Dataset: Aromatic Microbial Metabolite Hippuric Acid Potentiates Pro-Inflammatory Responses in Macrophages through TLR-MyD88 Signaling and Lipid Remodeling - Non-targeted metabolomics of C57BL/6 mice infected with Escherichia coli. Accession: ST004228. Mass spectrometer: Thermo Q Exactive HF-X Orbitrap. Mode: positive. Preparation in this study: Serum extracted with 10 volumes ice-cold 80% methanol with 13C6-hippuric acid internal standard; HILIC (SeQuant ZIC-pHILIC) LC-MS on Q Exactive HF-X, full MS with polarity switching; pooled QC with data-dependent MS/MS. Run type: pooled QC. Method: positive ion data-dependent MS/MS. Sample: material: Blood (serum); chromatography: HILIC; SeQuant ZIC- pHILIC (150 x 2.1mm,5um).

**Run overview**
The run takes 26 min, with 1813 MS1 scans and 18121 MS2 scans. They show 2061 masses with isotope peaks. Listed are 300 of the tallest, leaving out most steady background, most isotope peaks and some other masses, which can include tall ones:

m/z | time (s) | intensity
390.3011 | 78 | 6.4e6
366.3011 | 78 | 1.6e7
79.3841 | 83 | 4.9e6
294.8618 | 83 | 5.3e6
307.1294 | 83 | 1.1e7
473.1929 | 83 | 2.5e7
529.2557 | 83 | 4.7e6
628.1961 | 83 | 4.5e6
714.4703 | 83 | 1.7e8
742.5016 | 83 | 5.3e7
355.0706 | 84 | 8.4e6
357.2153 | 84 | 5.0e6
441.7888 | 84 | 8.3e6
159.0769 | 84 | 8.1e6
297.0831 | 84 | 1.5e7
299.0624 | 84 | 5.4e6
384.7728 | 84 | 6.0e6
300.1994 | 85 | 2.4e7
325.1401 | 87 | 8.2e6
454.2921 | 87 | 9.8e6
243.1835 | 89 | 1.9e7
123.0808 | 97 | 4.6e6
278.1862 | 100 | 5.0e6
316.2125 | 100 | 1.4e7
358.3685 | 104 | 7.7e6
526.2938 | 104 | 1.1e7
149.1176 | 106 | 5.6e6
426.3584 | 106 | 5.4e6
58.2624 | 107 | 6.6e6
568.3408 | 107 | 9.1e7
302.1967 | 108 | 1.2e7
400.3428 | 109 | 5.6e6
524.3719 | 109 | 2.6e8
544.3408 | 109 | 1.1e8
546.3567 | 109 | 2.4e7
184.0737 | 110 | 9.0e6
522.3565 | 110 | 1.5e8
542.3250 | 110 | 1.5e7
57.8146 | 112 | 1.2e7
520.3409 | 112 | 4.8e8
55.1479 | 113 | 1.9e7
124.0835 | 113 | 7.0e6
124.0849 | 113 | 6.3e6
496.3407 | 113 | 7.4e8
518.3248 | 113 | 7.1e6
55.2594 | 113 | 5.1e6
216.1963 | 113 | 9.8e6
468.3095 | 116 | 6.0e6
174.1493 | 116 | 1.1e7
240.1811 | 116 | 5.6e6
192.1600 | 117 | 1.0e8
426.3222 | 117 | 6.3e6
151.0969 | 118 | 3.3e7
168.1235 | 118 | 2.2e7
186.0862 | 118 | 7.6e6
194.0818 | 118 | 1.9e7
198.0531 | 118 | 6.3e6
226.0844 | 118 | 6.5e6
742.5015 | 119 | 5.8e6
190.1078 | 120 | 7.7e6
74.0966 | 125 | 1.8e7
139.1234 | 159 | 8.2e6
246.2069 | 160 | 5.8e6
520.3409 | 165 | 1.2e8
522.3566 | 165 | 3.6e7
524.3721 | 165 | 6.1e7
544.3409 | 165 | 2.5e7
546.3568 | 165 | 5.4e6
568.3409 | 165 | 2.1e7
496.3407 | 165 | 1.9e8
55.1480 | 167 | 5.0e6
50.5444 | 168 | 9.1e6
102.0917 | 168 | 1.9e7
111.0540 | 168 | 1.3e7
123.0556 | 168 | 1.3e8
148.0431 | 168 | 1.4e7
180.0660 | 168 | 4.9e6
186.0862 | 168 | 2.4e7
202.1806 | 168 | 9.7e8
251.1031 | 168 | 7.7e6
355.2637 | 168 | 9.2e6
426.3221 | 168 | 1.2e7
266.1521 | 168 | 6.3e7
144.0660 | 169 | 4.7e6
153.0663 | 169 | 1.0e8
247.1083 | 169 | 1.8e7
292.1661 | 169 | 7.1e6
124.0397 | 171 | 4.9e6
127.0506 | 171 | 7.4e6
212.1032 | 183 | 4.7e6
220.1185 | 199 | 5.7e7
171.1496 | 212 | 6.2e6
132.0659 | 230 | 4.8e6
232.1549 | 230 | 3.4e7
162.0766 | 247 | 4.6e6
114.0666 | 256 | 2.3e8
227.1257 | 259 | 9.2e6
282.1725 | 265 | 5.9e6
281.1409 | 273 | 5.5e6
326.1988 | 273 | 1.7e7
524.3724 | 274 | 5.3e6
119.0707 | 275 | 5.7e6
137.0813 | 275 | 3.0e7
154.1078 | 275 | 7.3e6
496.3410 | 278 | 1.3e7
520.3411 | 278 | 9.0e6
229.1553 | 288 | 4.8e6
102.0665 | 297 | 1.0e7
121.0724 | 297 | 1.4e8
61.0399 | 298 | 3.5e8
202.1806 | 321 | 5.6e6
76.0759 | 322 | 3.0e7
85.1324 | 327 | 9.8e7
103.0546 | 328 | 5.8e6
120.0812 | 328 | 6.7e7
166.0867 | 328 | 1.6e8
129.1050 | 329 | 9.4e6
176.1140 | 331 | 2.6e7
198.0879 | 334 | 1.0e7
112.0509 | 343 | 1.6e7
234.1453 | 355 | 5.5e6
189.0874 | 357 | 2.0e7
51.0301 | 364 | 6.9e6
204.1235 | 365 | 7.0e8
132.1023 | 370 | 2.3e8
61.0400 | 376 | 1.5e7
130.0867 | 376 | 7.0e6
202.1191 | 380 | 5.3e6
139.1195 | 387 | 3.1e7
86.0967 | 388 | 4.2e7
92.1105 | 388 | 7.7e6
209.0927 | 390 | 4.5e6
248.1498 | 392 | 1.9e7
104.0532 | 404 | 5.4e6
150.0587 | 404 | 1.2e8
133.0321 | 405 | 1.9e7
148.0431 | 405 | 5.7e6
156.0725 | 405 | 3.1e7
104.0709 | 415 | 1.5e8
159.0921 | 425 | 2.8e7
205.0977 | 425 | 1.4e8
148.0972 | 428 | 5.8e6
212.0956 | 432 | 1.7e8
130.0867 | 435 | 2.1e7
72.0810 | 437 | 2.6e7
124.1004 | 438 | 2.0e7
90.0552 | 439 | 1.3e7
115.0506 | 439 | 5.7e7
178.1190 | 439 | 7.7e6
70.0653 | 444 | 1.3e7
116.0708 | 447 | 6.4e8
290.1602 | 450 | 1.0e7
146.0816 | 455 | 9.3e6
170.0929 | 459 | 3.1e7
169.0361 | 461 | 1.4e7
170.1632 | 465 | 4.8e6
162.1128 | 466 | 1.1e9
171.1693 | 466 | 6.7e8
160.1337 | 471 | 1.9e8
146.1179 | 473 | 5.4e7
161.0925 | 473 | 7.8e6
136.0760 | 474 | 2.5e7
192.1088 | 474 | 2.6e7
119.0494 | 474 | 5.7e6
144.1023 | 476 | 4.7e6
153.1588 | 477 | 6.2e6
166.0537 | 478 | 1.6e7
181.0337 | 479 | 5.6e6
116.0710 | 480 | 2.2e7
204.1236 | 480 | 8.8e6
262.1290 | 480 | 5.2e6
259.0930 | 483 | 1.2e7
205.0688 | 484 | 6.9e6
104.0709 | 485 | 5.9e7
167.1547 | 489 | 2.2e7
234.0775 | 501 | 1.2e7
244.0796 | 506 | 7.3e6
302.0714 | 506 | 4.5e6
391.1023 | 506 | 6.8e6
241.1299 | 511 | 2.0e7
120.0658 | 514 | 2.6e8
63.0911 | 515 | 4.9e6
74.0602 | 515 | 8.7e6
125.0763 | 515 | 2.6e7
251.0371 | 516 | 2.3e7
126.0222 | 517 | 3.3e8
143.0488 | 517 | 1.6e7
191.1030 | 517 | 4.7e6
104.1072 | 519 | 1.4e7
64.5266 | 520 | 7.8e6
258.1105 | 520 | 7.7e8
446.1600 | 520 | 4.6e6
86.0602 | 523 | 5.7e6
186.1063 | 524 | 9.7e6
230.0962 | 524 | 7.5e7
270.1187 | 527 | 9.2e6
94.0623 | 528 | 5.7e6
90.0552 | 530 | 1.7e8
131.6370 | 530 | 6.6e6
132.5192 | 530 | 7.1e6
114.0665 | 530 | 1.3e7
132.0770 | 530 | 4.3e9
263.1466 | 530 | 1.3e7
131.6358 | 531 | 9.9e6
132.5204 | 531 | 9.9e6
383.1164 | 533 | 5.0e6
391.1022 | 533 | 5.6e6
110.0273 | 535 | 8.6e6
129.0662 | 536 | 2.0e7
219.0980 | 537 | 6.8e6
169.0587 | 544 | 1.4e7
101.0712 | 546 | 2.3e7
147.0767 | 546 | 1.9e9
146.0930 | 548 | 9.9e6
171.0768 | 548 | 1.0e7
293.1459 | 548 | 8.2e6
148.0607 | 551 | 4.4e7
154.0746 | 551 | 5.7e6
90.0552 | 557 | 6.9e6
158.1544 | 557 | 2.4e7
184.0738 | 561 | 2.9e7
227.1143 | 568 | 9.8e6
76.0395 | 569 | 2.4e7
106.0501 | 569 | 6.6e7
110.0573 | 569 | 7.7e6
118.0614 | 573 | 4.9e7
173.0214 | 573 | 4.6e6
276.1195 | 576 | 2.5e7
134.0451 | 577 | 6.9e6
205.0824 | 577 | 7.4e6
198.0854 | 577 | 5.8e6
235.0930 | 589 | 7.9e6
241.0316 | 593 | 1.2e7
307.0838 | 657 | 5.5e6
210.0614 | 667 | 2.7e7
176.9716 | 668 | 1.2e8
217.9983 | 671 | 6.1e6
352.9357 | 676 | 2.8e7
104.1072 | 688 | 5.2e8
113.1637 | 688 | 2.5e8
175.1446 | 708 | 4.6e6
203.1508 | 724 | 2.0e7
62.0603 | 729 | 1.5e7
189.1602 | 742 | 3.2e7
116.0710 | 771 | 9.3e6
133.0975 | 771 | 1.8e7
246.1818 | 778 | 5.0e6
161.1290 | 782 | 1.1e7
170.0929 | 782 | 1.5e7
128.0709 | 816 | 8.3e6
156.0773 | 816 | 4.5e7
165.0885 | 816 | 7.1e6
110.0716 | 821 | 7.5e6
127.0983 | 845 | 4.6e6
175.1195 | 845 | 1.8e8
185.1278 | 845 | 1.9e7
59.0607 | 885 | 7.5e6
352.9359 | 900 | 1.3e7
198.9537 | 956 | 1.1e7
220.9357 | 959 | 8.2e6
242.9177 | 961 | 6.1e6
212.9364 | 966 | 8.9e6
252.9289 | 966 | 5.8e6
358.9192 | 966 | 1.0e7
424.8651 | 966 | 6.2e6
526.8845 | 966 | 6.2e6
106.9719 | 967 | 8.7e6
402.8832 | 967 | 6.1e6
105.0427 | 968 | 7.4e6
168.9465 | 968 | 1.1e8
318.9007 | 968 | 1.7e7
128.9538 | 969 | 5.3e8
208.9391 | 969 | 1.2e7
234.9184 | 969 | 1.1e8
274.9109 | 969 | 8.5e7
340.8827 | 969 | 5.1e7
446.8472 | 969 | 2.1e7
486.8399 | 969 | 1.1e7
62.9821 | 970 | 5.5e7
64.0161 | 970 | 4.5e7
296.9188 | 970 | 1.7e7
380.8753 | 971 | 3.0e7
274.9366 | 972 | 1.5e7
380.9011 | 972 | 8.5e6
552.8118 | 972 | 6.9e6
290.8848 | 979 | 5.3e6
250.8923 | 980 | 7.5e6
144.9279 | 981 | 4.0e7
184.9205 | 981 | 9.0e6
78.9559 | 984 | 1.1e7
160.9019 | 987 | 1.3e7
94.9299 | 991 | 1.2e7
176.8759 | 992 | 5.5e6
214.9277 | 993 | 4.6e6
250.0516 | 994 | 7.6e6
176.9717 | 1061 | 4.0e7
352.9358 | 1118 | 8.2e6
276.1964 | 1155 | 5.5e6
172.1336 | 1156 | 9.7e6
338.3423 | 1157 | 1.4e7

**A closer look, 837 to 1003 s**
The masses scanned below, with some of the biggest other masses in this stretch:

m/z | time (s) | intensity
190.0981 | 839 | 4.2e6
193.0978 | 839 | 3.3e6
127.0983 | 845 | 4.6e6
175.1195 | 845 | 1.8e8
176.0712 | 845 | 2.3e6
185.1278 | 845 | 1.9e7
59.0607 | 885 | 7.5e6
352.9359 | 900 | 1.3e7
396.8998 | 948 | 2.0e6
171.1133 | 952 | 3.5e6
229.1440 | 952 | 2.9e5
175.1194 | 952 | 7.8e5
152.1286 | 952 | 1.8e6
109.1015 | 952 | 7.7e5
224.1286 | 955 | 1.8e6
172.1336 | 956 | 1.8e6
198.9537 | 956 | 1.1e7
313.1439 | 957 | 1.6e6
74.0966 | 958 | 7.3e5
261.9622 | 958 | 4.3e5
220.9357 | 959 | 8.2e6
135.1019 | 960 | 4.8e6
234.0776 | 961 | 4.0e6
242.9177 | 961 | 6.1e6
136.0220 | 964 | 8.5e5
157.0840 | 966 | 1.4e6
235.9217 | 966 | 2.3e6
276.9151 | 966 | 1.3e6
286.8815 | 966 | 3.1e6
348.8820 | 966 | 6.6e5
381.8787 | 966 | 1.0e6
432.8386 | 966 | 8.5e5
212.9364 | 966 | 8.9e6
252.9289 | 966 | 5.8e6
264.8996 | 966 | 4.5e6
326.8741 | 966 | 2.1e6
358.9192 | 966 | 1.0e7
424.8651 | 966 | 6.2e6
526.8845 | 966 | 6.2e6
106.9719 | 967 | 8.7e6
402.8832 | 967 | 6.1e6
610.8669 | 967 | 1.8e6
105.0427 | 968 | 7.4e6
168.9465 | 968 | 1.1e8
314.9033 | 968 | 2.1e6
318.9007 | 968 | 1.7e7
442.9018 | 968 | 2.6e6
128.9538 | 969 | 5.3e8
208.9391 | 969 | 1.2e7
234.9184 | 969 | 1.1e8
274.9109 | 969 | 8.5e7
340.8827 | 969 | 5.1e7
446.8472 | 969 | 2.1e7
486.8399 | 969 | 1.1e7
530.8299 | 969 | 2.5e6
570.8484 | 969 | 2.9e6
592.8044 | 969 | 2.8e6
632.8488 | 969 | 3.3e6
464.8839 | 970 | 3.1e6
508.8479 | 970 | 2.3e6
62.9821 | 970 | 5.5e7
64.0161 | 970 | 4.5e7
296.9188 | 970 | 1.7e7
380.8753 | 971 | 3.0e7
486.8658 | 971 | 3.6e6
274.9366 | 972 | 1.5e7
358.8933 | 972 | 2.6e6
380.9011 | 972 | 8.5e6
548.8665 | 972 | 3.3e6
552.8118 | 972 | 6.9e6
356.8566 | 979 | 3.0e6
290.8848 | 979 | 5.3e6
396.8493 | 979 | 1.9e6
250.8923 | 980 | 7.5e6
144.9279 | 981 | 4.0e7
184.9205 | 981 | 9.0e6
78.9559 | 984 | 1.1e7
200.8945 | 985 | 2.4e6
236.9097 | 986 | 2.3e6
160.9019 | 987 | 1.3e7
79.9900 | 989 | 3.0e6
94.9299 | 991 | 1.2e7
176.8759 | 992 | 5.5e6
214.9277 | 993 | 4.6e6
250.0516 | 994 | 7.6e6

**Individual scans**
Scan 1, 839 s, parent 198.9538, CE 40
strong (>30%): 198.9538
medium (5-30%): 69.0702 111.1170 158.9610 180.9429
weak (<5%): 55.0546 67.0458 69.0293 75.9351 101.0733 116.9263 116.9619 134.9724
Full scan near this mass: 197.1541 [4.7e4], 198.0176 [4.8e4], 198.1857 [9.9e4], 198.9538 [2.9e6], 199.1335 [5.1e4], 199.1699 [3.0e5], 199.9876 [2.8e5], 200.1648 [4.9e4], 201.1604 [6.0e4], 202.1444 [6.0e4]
The ion is CH6NaO6P2+.

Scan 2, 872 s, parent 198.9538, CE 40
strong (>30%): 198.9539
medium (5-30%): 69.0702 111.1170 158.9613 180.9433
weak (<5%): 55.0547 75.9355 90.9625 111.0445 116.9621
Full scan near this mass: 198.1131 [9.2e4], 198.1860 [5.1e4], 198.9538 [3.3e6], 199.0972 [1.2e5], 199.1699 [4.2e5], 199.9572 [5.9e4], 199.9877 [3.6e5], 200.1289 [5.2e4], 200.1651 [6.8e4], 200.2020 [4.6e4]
The ion is CH6NaO6P2+.

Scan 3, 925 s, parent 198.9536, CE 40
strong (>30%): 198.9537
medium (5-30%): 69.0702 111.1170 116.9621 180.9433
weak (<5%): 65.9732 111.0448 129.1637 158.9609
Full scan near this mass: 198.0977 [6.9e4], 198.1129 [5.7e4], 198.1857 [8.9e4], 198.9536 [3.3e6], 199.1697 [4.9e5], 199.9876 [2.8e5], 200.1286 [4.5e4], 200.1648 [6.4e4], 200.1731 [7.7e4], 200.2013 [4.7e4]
[M+Na]+ of CH6O6P2, probably Medronic acid, O=P(O)(O)CP(=O)(O)O.

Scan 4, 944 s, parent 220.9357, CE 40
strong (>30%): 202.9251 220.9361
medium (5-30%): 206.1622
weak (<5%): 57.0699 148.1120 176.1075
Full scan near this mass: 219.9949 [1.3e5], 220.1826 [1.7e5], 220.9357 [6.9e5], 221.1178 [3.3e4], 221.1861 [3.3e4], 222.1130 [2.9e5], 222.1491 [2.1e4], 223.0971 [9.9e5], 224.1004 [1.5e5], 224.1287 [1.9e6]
This mass peaks at the same time as that of scan 3, and the two masses fit one molecule, CH6O6P2, as [M+Na]+ there and [M+2Na-H]+ here. From this scan alone: Reads as inorganic or metal-containing ion.

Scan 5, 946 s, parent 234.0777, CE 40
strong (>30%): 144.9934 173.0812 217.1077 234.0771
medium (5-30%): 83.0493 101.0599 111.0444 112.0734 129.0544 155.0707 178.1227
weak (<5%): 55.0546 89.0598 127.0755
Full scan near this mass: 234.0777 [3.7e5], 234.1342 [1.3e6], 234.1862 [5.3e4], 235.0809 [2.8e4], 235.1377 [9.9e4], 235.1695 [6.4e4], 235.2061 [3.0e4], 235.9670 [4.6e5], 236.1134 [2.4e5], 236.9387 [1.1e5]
Ion formula probably C7H17NNaO4S+. The spectrum may be mixed.

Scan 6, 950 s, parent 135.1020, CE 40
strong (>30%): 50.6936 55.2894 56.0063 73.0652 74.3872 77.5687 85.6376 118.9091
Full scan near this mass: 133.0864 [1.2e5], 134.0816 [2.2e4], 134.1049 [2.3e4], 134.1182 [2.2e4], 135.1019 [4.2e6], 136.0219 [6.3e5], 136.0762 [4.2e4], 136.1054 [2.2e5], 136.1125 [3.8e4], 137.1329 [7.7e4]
Ion C6H15O3+, likely [M+H]+ of C6H14O3; structure open. Some main peaks are unassigned, so the spectrum may be mixed.

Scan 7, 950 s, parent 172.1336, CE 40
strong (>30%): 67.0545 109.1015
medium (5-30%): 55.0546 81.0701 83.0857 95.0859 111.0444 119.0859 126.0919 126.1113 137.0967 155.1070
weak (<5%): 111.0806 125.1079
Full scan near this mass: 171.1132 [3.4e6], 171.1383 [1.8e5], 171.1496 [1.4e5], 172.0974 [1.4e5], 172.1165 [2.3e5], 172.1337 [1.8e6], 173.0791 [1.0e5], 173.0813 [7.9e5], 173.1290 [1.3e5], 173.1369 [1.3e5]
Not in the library, but it fragments like FA 9:2 offset by +17.0265 = +H3N. (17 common, 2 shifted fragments) Ion formula C9H18NO2+. Probably ammonia added, most simply the ammonium adduct of the same compound; the site is not known. The scaffold is a hypothesis.
Assigned peaks:
  55.0546 C4H7+
  67.0545 C5H7+
  81.0701 C6H9+
  83.0857 C6H11+
  95.0859 C7H11+
  109.1015 C8H13+
  111.0806 C7H11O+
  119.0859 C9H11+
  126.0919 C7H12NO+
  137.0967 C9H13O+
  155.1070 C9H15O2+

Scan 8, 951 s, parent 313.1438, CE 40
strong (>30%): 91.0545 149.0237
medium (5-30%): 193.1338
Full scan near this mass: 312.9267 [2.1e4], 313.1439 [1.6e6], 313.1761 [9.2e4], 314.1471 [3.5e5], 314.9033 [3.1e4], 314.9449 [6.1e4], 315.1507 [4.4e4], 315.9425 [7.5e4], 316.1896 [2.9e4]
[M+H]+ of C19H20O4; probably Benzyl butyl phthalate, CCCCOC(=O)c1ccccc1C(=O)OCc1ccccc1 or a near isomer.
Assigned peaks:
  91.0545 C7H7+
  149.0237 C8H5O3+

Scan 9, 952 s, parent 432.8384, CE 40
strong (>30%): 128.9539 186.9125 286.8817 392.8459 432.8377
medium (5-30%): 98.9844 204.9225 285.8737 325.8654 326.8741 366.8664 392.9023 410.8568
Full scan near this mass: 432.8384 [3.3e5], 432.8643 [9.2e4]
Reads as inorganic or metal-containing ion.

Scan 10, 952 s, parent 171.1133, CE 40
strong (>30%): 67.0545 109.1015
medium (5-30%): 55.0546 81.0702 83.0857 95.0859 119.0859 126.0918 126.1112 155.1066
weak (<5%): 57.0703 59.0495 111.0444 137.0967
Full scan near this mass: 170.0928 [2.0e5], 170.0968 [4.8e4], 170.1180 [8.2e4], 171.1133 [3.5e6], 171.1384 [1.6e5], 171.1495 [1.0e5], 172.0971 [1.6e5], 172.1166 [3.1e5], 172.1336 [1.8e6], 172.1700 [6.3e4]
The ion is C8H15N2O2+.

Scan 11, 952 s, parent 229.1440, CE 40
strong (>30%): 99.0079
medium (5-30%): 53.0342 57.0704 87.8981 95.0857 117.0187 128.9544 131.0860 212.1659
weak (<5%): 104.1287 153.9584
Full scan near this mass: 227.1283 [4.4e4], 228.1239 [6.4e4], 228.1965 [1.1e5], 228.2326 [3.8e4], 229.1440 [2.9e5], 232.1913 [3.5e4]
Ion C12H21O4+, likely [M+H]+ of C12H20O4; structure open.
Assigned peaks:
  57.0704 C4H9+
  95.0857 C7H11+
  99.0079 C4H3O3+
  117.0187 C4H5O4+
  131.0860 C10H11+

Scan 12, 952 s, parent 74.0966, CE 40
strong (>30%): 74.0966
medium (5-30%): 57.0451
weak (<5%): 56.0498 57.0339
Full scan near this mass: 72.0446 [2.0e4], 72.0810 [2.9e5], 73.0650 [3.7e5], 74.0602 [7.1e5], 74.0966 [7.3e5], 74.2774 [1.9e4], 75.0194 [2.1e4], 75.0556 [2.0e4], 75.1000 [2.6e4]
Ion formula probably C4H12N+. The spectrum may be mixed.

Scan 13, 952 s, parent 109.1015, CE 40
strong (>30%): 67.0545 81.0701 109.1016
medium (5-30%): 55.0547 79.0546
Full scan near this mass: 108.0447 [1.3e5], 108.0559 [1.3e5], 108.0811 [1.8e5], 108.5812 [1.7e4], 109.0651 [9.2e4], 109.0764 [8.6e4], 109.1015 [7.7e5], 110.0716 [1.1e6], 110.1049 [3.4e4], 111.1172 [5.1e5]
The ion is C8H13+.
Assigned peaks:
  55.0547 C4H7+
  67.0545 C5H7+
  79.0546 C6H7+
  81.0701 C6H9+
  109.1016 C8H13+ precursor

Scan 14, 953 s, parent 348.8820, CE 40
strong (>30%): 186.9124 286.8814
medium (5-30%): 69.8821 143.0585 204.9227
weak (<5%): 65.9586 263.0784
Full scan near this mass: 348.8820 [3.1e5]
Reads as inorganic or metal-containing ion.

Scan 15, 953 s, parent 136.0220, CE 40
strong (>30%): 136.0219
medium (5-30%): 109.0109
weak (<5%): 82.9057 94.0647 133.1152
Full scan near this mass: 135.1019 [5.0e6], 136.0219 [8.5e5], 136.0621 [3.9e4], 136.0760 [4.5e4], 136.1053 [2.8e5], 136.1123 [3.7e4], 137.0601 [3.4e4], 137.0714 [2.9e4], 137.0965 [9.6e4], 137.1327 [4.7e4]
The ion is C7H6NS+.
Assigned peaks:
  109.0109 C6H5S+
  136.0219 C7H6NS+ precursor

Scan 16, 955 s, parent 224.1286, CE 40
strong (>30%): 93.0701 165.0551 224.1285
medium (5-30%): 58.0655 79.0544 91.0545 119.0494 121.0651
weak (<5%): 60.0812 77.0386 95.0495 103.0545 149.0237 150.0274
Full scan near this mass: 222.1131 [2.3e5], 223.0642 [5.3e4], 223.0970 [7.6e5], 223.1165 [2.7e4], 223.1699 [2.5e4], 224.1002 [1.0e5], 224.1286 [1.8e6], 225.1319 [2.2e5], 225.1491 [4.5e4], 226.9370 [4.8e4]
The ion is C12H18NO3+.
Chance of each structure for C12H18NO3 [M]+:
  tyrosine betaine, C[N+](C)(C)C(Cc1ccc(O)cc1)C(=O)O, p=0.10
  C[N+](C)(C)CC(OC(=O)O)c1ccccc1 (in silico), p=0.05
  other, p=0.85
Assigned peaks:
  58.0655 C3H8N+
  60.0812 C3H10N+
  77.0386 C6H5+
  79.0544 C6H7+
  91.0545 C7H7+
  93.0701 C7H9+
  95.0495 C6H7O+
  103.0545 C8H7+
  119.0494 C8H7O+
  121.0651 C8H9O+
  165.0551 C9H9O3+
  224.1285 C12H18NO3+ precursor

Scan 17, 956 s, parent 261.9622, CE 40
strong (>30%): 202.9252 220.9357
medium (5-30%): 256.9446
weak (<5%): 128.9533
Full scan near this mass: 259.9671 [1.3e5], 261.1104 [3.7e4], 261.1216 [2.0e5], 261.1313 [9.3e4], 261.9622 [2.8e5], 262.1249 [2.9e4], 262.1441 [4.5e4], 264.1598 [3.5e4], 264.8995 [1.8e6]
Reads as inorganic or metal-containing ion.

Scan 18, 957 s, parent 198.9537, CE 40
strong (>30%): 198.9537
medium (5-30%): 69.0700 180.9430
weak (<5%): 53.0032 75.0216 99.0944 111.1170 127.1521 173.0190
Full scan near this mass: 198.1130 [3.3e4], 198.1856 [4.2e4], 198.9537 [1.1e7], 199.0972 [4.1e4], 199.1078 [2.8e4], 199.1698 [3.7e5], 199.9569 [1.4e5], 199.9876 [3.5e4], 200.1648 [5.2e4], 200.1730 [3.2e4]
Ion formula probably CH6NaO6P2+.

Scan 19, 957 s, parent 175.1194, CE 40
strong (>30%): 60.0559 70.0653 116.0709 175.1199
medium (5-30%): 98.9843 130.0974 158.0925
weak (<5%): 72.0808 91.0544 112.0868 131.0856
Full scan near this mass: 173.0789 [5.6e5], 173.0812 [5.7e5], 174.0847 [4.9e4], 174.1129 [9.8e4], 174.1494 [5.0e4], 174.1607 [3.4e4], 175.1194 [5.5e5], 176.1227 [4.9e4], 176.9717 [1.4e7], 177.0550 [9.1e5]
C6H14N4O2, seen as [M+H]+. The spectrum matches Arginine, N=C(N)NCCCC(N)C(=O)O (MSI level 2).
Assigned peaks:
  70.0653 C4H8N+
  72.0808 C4H10N+
  112.0868 C5H10N3+
  116.0709 C5H10NO2+ from *CCCC(N)C(=O)O
  130.0974 C5H12N3O+
  158.0925 C6H12N3O2+
  175.1199 C6H15N4O2+ precursor

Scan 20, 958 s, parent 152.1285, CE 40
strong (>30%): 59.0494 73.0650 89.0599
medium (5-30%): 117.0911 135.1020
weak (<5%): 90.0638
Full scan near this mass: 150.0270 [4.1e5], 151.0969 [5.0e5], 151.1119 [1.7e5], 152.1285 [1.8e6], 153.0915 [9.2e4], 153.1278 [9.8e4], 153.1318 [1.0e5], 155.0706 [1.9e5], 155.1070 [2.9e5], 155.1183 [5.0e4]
Ion C6H18NO3+, likely [M+NH4]+ of C6H14O3; structure open.
Chance of each structure for C6H14O3 [M+NH4]+:
  2-(2-Ethoxyethoxy)ethanol, CCOCCOCCO, p=0.60
  other, p=0.40
Assigned peaks:
  59.0494 C3H7O+
  73.0650 C4H9O+
  89.0599 C4H9O2+
  117.0911 C6H13O2+
  135.1020 C6H15O3+

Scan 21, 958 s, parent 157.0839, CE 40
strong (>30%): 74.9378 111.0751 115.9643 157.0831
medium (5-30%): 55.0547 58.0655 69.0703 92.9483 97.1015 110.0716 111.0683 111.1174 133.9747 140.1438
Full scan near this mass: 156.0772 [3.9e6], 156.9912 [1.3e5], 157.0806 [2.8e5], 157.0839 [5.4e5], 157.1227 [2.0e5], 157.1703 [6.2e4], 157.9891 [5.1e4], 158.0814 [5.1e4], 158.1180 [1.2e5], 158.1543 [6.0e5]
The ion is C6H14NaO3+. This ion alone may not settle the call. The spectrum may be mixed.

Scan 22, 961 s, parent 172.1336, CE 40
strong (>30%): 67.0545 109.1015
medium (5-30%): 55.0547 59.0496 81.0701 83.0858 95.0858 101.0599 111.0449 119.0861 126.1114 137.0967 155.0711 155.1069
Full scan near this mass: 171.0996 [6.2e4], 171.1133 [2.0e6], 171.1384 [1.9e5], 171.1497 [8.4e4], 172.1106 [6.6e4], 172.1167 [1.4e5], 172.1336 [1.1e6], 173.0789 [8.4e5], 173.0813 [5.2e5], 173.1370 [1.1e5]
The ion is C9H18NO2+.
Assigned peaks:
  55.0547 C4H7+
  59.0496 C3H7O+
  67.0545 C5H7+
  81.0701 C6H9+
  83.0858 C6H11+
  95.0858 C7H11+
  101.0599 C5H9O2+
  109.1015 C8H13+
  119.0861 C9H11+
  137.0967 C9H13O+
  155.1069 C9H15O2+

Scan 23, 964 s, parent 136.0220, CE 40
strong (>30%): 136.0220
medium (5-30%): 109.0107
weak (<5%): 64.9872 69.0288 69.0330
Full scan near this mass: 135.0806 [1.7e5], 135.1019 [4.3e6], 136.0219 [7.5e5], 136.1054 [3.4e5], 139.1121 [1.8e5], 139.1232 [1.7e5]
The ion is C7H6NS+.
Assigned peaks:
  109.0107 C6H5S+
  136.0220 C7H6NS+ precursor

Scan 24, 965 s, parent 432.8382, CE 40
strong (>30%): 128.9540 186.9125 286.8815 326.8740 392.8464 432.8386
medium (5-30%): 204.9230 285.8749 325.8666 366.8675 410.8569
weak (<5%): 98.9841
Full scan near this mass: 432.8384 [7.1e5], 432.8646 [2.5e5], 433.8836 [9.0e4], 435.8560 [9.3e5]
Reads as inorganic or metal-containing ion.

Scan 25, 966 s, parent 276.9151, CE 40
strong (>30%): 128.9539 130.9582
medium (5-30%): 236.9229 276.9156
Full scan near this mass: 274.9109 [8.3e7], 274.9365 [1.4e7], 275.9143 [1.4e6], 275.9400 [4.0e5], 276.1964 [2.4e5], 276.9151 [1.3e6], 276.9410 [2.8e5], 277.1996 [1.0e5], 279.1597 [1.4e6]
Reads as inorganic or metal-containing ion.

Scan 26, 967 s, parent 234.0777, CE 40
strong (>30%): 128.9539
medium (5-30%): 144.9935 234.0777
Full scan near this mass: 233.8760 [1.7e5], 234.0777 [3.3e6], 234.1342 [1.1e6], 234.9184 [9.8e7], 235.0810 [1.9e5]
Ion formula probably C7H17NNaO4S+. Some main peaks are unassigned, so the spectrum may be mixed.

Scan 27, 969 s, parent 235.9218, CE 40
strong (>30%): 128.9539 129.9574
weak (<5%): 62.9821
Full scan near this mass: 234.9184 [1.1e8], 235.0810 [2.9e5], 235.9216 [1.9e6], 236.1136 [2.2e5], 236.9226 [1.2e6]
Reads as inorganic or metal-containing ion. This scan alone may not settle the call.

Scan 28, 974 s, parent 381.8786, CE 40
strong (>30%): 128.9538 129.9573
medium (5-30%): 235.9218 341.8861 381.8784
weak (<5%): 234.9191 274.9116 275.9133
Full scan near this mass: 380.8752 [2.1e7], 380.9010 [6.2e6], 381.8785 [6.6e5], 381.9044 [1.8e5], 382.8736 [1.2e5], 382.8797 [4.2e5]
Reads as inorganic or metal-containing ion.

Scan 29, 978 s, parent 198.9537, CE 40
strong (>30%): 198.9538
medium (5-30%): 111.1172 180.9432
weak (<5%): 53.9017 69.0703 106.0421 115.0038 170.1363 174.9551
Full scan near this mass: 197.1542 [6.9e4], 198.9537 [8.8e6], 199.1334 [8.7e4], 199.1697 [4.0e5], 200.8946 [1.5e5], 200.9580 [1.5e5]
[M+Na]+ of CH6O6P2, probably Medronic acid, O=P(O)(O)CP(=O)(O)O.

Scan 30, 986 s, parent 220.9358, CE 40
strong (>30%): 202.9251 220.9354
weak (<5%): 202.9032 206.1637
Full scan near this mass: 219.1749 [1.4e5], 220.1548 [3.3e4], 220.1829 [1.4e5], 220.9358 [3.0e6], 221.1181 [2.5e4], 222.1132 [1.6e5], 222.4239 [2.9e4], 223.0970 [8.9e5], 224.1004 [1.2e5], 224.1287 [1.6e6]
This mass peaks at the same time as that of scan 3, and the two masses fit one molecule, CH6O6P2, as [M+Na]+ there and [M+2Na-H]+ here. Going by this scan only: Losses from the precursor: H2O to 202.9251.

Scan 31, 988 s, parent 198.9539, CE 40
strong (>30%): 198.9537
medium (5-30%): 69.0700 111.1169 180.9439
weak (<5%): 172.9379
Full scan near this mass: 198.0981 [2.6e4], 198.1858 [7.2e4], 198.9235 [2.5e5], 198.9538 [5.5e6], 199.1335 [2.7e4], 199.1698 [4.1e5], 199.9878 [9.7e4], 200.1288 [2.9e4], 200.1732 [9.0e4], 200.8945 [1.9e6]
[M+Na]+ of CH6O6P2, probably Medronic acid, O=P(O)(O)CP(=O)(O)O.

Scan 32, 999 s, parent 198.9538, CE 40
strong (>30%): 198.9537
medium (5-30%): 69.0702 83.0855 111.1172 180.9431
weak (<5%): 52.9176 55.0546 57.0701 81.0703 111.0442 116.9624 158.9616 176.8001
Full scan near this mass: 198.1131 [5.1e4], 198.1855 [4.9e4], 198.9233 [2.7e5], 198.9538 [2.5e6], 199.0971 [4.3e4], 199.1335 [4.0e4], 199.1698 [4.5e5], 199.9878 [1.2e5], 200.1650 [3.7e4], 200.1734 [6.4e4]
The ion is CH6NaO6P2+.

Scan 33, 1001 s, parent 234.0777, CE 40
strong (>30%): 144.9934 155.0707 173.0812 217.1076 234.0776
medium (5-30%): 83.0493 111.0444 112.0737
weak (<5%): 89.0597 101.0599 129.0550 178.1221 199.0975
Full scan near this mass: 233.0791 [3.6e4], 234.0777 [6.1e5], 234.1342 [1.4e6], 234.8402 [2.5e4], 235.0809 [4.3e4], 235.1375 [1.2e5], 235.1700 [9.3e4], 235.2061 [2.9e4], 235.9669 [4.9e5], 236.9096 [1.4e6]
Ion formula probably C7H17NNaO4S+. The spectrum may be mixed.

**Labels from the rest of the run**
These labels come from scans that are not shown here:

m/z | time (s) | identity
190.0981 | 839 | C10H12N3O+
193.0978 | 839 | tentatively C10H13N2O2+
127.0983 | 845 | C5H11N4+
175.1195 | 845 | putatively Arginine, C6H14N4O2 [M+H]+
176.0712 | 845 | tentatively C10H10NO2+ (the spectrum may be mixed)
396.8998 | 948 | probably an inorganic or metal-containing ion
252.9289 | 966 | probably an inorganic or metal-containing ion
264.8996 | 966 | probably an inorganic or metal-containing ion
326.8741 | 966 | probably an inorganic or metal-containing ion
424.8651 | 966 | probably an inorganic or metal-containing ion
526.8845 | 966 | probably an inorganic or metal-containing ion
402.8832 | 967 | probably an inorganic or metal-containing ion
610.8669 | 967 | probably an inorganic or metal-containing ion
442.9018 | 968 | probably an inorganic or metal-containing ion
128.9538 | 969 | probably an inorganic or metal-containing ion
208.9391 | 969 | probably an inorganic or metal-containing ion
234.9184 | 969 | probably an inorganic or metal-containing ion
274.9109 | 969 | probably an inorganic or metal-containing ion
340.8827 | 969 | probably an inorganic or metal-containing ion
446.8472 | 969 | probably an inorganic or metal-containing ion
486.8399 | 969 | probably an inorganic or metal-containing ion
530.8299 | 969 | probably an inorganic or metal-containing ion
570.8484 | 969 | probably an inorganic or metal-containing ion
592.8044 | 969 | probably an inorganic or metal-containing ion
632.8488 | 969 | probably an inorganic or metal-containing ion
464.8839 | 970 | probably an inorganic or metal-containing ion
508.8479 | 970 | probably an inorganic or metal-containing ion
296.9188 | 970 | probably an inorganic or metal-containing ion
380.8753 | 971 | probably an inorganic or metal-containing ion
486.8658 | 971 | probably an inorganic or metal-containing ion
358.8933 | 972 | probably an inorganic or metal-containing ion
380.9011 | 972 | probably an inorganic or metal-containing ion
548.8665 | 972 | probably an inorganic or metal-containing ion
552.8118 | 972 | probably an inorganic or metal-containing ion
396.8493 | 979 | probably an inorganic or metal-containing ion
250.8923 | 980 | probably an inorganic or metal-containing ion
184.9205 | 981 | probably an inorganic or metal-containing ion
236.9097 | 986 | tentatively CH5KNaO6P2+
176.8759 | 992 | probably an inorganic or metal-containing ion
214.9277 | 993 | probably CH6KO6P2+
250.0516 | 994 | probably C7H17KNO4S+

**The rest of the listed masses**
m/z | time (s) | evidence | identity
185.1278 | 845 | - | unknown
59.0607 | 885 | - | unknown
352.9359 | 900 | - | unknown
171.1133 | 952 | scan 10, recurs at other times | probably C8H15N2O2+ (perhaps background, or a peak's tail)
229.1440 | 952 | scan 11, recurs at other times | probably C12H20O4 [M+H]+ (perhaps background, or a peak's tail)
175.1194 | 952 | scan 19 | putatively Arginine, C6H14N4O2 [M+H]+
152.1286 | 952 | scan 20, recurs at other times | probably C6H14O3 [M+NH4]+ (perhaps background, or a peak's tail)
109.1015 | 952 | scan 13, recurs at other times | C8H13+ (perhaps background, or a peak's tail)
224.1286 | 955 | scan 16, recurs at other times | C12H18NO3+ (perhaps background, or a peak's tail)
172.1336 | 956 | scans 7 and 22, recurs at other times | C9H18NO2+ (perhaps background, or a peak's tail)
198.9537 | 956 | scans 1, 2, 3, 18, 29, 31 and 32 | likely Medronic acid, CH6O6P2 [M+Na]+
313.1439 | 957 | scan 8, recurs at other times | likely Benzyl butyl phthalate or an isomer, C19H20O4 [M+H]+, usually a lab contaminant (perhaps background, or a peak's tail)
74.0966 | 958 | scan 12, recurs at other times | tentatively C4H12N+ (the spectrum may be mixed) (perhaps background, or a peak's tail)
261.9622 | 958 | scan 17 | probably an inorganic or metal-containing ion
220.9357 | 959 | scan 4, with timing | probably [M+2Na-H]+ of the molecule that gives 198.9537 (likely Medronic acid)
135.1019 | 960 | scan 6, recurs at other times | probably C6H14O3 [M+H]+ (the spectrum may be mixed) (perhaps background, or a peak's tail)
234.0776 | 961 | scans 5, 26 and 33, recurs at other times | tentatively C7H17NNaO4S+ (the spectrum may be mixed) (perhaps background, or a peak's tail)
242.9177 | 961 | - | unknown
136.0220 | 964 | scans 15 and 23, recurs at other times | C7H6NS+ (perhaps background, or a peak's tail)
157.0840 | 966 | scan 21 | probably C6H14NaO3+ (the spectrum may be mixed)
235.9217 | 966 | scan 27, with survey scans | probably an isotope peak of 234.9184
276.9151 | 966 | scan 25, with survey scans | probably an isotope peak of 274.9109
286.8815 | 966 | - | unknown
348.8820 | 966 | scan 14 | probably an inorganic or metal-containing ion
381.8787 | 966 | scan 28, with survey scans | probably an isotope peak of 380.8753
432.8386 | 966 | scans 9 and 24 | probably an inorganic or metal-containing ion
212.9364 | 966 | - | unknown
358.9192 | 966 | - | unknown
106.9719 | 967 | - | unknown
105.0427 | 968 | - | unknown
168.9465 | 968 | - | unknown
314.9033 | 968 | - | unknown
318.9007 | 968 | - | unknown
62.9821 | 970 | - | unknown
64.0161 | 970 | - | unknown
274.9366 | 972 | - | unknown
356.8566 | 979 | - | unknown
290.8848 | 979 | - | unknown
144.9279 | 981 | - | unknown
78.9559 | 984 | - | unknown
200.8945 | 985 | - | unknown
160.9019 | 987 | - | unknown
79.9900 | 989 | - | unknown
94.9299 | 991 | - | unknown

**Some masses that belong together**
- At 956 s, 2 masses probably come from one molecule, likely Medronic acid (CH6O6P2): 198.9537 [M+Na]+ and 220.9357 [M+2Na-H]+.